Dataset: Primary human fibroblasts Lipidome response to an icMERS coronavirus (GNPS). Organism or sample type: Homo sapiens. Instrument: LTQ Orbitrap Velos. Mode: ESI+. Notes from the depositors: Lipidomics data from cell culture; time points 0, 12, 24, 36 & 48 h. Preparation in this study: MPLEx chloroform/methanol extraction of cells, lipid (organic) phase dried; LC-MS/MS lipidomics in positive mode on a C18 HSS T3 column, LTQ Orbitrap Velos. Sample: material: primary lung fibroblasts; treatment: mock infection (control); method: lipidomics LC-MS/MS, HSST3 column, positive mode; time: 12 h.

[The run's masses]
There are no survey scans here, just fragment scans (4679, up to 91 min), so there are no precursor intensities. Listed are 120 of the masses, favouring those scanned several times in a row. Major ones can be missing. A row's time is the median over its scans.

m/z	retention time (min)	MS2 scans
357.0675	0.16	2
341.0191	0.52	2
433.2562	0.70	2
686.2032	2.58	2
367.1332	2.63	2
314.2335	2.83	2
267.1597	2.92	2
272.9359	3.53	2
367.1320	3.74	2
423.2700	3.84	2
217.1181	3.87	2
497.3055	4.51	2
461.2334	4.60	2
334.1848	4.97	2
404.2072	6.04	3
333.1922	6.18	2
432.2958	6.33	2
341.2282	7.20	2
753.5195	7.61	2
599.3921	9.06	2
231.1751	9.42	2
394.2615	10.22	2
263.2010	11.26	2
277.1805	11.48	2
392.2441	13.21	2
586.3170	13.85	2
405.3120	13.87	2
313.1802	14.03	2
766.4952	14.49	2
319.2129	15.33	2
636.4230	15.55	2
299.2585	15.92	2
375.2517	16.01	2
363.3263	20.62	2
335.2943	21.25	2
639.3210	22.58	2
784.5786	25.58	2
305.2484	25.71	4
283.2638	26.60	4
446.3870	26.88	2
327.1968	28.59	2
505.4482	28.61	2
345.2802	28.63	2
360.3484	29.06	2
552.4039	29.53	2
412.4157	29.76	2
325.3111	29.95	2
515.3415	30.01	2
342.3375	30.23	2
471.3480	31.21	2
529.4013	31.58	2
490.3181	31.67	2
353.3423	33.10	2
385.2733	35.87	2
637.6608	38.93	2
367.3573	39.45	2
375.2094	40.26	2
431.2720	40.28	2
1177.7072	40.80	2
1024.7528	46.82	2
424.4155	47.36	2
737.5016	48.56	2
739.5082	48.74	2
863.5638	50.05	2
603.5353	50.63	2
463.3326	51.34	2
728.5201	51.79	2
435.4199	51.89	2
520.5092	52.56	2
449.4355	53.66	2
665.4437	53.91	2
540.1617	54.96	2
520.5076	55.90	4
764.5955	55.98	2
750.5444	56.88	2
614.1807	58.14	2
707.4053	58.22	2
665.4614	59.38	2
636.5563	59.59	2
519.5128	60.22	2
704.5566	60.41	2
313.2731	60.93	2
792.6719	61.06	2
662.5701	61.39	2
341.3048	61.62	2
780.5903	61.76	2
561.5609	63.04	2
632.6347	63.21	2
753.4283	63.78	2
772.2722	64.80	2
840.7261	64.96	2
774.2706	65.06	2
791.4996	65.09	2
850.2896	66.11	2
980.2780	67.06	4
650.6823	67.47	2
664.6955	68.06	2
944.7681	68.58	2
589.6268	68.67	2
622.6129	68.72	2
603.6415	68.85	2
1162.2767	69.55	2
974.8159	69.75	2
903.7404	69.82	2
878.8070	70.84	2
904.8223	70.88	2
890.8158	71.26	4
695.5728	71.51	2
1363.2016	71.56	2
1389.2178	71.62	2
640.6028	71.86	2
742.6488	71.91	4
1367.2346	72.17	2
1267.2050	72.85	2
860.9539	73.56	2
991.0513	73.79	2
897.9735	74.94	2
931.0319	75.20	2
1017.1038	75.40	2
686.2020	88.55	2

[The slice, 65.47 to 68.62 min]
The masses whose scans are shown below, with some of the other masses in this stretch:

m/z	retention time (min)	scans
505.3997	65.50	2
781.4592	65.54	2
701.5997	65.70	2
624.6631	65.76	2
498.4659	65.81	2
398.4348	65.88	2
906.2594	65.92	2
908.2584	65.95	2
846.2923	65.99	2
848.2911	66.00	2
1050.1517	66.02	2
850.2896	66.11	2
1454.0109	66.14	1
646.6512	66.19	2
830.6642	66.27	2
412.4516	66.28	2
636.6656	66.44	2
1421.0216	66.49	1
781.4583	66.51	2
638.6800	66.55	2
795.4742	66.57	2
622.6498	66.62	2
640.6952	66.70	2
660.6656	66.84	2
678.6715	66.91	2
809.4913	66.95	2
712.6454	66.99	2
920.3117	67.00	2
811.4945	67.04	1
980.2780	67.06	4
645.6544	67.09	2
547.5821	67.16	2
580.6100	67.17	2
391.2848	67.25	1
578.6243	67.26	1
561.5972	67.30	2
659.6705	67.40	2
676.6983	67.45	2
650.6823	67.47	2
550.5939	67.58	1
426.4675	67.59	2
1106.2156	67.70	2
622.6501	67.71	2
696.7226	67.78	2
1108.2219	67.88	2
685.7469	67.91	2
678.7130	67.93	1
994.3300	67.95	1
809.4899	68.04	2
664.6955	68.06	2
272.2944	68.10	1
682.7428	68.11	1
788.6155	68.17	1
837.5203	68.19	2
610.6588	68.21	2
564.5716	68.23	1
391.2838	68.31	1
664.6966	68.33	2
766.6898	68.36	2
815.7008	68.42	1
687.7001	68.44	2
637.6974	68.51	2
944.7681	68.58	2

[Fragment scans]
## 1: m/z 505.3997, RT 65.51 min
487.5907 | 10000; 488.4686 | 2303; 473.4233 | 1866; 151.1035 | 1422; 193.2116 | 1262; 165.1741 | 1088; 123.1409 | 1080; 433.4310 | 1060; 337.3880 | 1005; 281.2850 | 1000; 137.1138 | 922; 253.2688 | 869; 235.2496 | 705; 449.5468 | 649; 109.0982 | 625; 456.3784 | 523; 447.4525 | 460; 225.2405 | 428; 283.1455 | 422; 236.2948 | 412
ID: Tentative composition C30H53N2O4+. A better scan would help confirm this.

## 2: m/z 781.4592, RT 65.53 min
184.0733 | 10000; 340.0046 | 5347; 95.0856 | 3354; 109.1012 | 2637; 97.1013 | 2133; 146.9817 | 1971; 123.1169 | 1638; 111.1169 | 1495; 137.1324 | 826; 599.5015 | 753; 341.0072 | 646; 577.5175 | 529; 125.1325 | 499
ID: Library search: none. No confident formula. Small ions: 137.1324 C10H17+, 123.1169 C9H15+, 111.1169 C8H15+, 109.1012 C8H13+, 97.1013 C7H13+, 95.0856 C7H11+.

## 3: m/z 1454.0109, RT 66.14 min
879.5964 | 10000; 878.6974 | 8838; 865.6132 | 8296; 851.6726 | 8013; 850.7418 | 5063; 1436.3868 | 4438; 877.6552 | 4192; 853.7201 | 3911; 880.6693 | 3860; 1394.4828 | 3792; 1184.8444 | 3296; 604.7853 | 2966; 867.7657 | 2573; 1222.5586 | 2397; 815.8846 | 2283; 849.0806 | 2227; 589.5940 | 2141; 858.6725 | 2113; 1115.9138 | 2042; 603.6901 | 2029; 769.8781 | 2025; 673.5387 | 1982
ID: Tentative composition C81H147O17P2+. This ion alone may not settle the call. Some main peaks are unassigned, so the spectrum may be mixed.

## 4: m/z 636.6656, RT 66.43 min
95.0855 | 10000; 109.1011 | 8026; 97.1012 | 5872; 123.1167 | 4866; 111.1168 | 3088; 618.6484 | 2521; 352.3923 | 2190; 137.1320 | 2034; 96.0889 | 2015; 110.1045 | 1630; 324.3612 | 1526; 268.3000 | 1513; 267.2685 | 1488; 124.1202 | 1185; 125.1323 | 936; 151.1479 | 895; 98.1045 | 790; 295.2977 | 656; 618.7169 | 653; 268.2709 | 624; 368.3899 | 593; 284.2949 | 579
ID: Composition C42H86NO2+; not identified further.
Annotated peaks:
95.0855 C7H11+
97.1012 C7H13+
109.1011 C8H13+
111.1168 C8H15+
123.1167 C9H15+
125.1323 C9H17+
137.1320 C10H17+
151.1479 C11H19+
267.2685 C18H35O+
268.3000 C18H38N+
284.2949 C18H38NO+
295.2977 C20H39O+
324.3612 C22H46N+
352.3923 C24H50N+
368.3899 C24H50NO+

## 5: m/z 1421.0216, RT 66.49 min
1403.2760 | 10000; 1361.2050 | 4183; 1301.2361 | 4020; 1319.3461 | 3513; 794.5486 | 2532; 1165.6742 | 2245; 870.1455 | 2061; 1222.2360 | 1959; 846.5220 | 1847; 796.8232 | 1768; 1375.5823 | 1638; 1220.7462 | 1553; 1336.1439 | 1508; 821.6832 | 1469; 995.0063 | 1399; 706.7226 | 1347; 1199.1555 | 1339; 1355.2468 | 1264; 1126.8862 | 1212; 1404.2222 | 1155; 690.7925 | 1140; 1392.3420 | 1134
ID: Tentative composition C77H148NO17P2+. Some main peaks are unassigned, so the spectrum may be mixed.

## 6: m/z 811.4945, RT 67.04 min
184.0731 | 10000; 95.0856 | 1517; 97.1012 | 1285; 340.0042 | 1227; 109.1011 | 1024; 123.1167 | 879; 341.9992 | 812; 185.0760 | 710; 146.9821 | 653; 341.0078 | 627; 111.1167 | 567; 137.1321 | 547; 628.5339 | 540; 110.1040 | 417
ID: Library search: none. No confident formula. Small ions: 137.1321 C10H17+, 123.1167 C9H15+, 111.1167 C8H15+, 109.1011 C8H13+, 97.1012 C7H13+, 95.0856 C7H11+.

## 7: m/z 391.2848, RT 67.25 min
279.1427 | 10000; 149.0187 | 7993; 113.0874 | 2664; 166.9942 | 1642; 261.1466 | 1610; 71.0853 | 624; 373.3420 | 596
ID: Tentative composition C24H39O4+. Some main peaks are unassigned, so the spectrum may be mixed.

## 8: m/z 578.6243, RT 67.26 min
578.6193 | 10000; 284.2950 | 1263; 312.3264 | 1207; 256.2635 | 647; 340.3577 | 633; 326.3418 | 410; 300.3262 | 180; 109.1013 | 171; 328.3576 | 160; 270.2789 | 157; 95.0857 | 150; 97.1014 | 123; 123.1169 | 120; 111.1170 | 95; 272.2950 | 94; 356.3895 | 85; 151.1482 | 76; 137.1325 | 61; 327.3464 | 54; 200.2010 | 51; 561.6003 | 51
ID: C39H80NO+; most likely C39H79NO as [M+H]+. No structure assigned.
Annotated peaks:
95.0857 C7H11+
97.1014 C7H13+
109.1013 C8H13+
111.1170 C8H15+
123.1169 C9H15+
137.1325 C10H17+
151.1482 C11H19+
200.2010 C12H26NO+
256.2635 C16H34NO+
270.2789 C17H36NO+
272.2950 C17H38NO+
284.2950 C18H38NO+
300.3262 C19H42NO+
312.3264 C20H42NO+
326.3418 C21H44NO+
328.3576 C21H46NO+
340.3577 C22H46NO+
356.3895 C23H50NO+
561.6003 C39H77O+ (NH3 lost)
578.6193 precursor
Candidates for C39H79NO [M+H]+, with the chance of each:
nonatriacontanamide, CCCCCCCCCCCCCCCCCCCCCCCCCCCCCCCCCCCCCCC(N)=O (0.09)
N-octadecylhenicosanamide, CCCCCCCCCCCCCCCCCCCCC(=O)NCCCCCCCCCCCCCCCCCC (0.06)
CCCCCCCCCCCCCCCCCCCCCC(=O)NCCCCCCCCCCCCCCCCC (in silico) (0.04)
CCCCCCCCCCCCCCCCCCCNC(=O)CCCCCCCCCCCCCCCCCCC (in silico) (0.04)
other (0.77)

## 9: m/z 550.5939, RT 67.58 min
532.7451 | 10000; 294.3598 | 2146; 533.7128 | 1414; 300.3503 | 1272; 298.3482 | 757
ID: Reads as inorganic or metal-containing ion.

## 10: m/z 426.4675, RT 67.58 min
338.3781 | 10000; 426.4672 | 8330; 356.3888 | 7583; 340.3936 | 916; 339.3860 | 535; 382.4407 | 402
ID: Composition C28H60NO+; not identified further. Class: Organonitrogen compounds.
Annotated peaks:
338.3781 C23H48N+ (C5H12O lost)
340.3936 C23H50N+ (C5H10O lost)
356.3888 C23H50NO+ (C5H10 lost)
382.4407 C26H56N+ (C2H4O lost)
426.4672 precursor

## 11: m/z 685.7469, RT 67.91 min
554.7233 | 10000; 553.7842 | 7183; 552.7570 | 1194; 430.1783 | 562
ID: Reads as inorganic or metal-containing ion.

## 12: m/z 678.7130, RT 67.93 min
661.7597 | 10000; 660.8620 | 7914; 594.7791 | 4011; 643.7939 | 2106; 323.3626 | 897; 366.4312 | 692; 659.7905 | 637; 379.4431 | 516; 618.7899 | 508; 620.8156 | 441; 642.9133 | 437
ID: Reads as inorganic or metal-containing ion. A better scan would help confirm this.

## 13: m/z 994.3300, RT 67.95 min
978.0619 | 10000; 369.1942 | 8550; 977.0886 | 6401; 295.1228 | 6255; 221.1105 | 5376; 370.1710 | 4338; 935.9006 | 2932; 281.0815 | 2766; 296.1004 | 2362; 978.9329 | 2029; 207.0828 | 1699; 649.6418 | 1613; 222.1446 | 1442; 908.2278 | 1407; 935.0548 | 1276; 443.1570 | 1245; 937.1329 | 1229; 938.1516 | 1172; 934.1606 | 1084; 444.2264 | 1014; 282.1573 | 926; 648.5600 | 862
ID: Reads as siloxane background ion. A better scan would help confirm this.

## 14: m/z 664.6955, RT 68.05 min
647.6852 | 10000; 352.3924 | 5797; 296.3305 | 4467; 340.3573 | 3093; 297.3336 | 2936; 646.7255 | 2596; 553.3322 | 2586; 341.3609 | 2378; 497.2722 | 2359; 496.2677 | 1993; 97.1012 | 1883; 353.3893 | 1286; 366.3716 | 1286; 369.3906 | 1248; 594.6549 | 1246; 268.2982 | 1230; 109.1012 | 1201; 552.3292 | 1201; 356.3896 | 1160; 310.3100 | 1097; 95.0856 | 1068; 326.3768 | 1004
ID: Tentative composition C44H90NO2+. A better scan would help confirm this.

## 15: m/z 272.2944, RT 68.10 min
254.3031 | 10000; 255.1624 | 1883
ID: Tentative composition C17H38NO+. A better scan would help confirm this. Some main peaks are unassigned, so the spectrum may be mixed.

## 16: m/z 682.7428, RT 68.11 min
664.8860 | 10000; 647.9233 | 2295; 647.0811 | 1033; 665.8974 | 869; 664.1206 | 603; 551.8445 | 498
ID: Reads as inorganic or metal-containing ion. A better scan would help confirm this.

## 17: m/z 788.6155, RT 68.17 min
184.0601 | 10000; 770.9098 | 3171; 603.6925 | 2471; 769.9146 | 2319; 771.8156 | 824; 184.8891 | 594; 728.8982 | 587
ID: Tentative composition C44H87NO8P+. Class: Glycerophospholipids.
Annotated peaks:
184.0601 C8H10NO4+

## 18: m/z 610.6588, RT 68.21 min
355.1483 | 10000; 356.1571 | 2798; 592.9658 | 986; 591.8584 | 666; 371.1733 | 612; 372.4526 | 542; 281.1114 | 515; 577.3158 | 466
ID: Reads as siloxane background ion. A better scan would help confirm this.

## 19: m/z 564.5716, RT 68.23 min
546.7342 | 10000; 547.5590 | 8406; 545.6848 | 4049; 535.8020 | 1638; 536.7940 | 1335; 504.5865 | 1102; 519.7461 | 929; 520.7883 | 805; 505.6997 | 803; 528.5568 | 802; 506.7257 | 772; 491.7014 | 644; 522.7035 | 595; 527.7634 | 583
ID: Composition C37H74NO2+; not identified further. A better scan would help confirm this.

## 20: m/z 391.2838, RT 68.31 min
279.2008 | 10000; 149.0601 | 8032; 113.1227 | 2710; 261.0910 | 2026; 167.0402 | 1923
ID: Tentative composition C24H39O4+. Some main peaks are unassigned, so the spectrum may be mixed.

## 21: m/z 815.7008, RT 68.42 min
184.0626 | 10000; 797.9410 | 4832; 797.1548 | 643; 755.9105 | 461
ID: Tentative composition C47H96N2O6P+. A better scan would help confirm this.

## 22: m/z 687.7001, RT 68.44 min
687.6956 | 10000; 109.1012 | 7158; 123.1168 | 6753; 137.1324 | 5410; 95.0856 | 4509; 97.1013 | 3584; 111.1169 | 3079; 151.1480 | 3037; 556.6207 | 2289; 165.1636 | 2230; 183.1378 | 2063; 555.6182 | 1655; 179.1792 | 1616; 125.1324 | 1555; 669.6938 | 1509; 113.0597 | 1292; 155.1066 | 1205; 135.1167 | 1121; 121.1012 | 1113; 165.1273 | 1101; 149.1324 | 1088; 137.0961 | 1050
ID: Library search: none. Candidate ion formulas, none certain: C47H91O2+, score 0.61. Under C47H91O2+: assigned ions: 669.6938 C47H89O+, 183.1378 C11H19O2+, 179.1792 C13H23+, 165.1636 C12H21+, 165.1273 C11H17O+, 155.1066 C9H15O2+, 151.1480 C11H19+, 149.1324 C11H17+, 137.1324 C10H17+, 137.0961 C9H13O+, 135.1167 C10H15+, 125.1324 C9H17+, 123.1168 C9H15+, 121.1012 C9H13+, 113.0597 C6H9O2+, 111.1169 C8H15+, 109.1012 C8H13+, 97.1013 C7H13+, 95.0856 C7H11+.

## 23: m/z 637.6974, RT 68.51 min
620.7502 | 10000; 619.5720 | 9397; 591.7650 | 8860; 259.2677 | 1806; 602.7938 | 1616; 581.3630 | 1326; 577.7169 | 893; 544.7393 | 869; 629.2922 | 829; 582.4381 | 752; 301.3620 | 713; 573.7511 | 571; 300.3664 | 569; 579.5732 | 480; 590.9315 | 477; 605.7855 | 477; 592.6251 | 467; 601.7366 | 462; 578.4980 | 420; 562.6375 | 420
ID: Tentative composition C42H89N2O+. This ion alone may not settle the call.

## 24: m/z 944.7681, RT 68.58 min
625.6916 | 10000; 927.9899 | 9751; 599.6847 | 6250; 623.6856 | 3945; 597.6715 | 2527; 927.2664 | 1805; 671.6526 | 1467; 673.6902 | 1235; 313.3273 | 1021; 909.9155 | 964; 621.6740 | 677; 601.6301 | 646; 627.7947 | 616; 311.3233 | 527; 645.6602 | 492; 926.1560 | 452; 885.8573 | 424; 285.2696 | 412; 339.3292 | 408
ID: Tentative composition C61H102NO6+.

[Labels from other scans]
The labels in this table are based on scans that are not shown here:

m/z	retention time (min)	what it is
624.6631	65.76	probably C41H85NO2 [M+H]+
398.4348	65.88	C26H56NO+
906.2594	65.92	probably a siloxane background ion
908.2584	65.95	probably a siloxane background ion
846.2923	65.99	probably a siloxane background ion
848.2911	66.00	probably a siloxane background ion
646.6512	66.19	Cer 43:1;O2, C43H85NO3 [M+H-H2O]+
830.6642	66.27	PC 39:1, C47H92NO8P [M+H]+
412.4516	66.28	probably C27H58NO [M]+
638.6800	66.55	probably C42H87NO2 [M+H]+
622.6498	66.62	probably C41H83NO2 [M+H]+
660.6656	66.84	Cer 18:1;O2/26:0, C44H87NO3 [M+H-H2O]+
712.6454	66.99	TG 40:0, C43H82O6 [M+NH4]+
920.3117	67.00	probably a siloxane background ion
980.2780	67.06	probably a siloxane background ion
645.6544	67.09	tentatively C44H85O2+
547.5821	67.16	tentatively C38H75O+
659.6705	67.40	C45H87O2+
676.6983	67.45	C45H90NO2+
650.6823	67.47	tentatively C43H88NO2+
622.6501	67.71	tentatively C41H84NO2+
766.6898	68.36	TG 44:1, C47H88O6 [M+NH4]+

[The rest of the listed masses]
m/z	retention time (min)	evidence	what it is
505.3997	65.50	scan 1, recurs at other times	tentatively C30H53N2O4+ (perhaps background, or a peak's tail)
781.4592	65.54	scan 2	not assigned
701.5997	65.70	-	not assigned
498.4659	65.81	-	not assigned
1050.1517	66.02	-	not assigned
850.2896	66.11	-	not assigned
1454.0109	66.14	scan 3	tentatively C81H147O17P2+ (the spectrum may be mixed)
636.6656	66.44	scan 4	C42H86NO2+
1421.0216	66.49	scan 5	tentatively C77H148NO17P2+ (the spectrum may be mixed)
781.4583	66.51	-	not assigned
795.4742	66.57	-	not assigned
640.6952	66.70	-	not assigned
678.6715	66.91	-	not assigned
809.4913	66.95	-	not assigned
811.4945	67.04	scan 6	not assigned
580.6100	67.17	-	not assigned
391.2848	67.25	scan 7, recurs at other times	tentatively C24H39O4+ (the spectrum may be mixed) (perhaps background, or a peak's tail)
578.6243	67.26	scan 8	probably C39H79NO [M+H]+
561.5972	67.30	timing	probably [M+H-NH3]+ of the molecule that gives 578.6243 (C39H79NO)
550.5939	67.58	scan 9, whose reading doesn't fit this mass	not assigned
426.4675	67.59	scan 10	C28H60NO+
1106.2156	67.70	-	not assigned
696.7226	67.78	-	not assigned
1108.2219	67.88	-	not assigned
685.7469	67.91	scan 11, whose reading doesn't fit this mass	not assigned
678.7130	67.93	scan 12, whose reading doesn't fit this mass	not assigned
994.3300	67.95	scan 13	probably a siloxane background ion
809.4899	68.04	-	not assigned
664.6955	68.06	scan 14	tentatively C44H90NO2+
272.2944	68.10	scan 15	tentatively C17H38NO+ (the spectrum may be mixed)
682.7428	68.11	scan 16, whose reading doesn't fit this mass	not assigned
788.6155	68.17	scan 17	tentatively C44H87NO8P+
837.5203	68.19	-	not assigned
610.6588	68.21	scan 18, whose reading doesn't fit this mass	not assigned
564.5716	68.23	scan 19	probably C37H74NO2+
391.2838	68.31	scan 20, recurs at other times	tentatively C24H39O4+ (the spectrum may be mixed) (perhaps background, or a peak's tail)
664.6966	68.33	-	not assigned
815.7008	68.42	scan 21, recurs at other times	tentatively C47H96N2O6P+ (perhaps background, or a peak's tail)
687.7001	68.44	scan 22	not assigned
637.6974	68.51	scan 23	tentatively C42H89N2O+
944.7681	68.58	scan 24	tentatively C61H102NO6+

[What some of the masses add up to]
- At 67.26 min, 2 masses probably come from one molecule, C39H79NO: 578.6243 [M+H]+ and 561.5972 [M+H-NH3]+.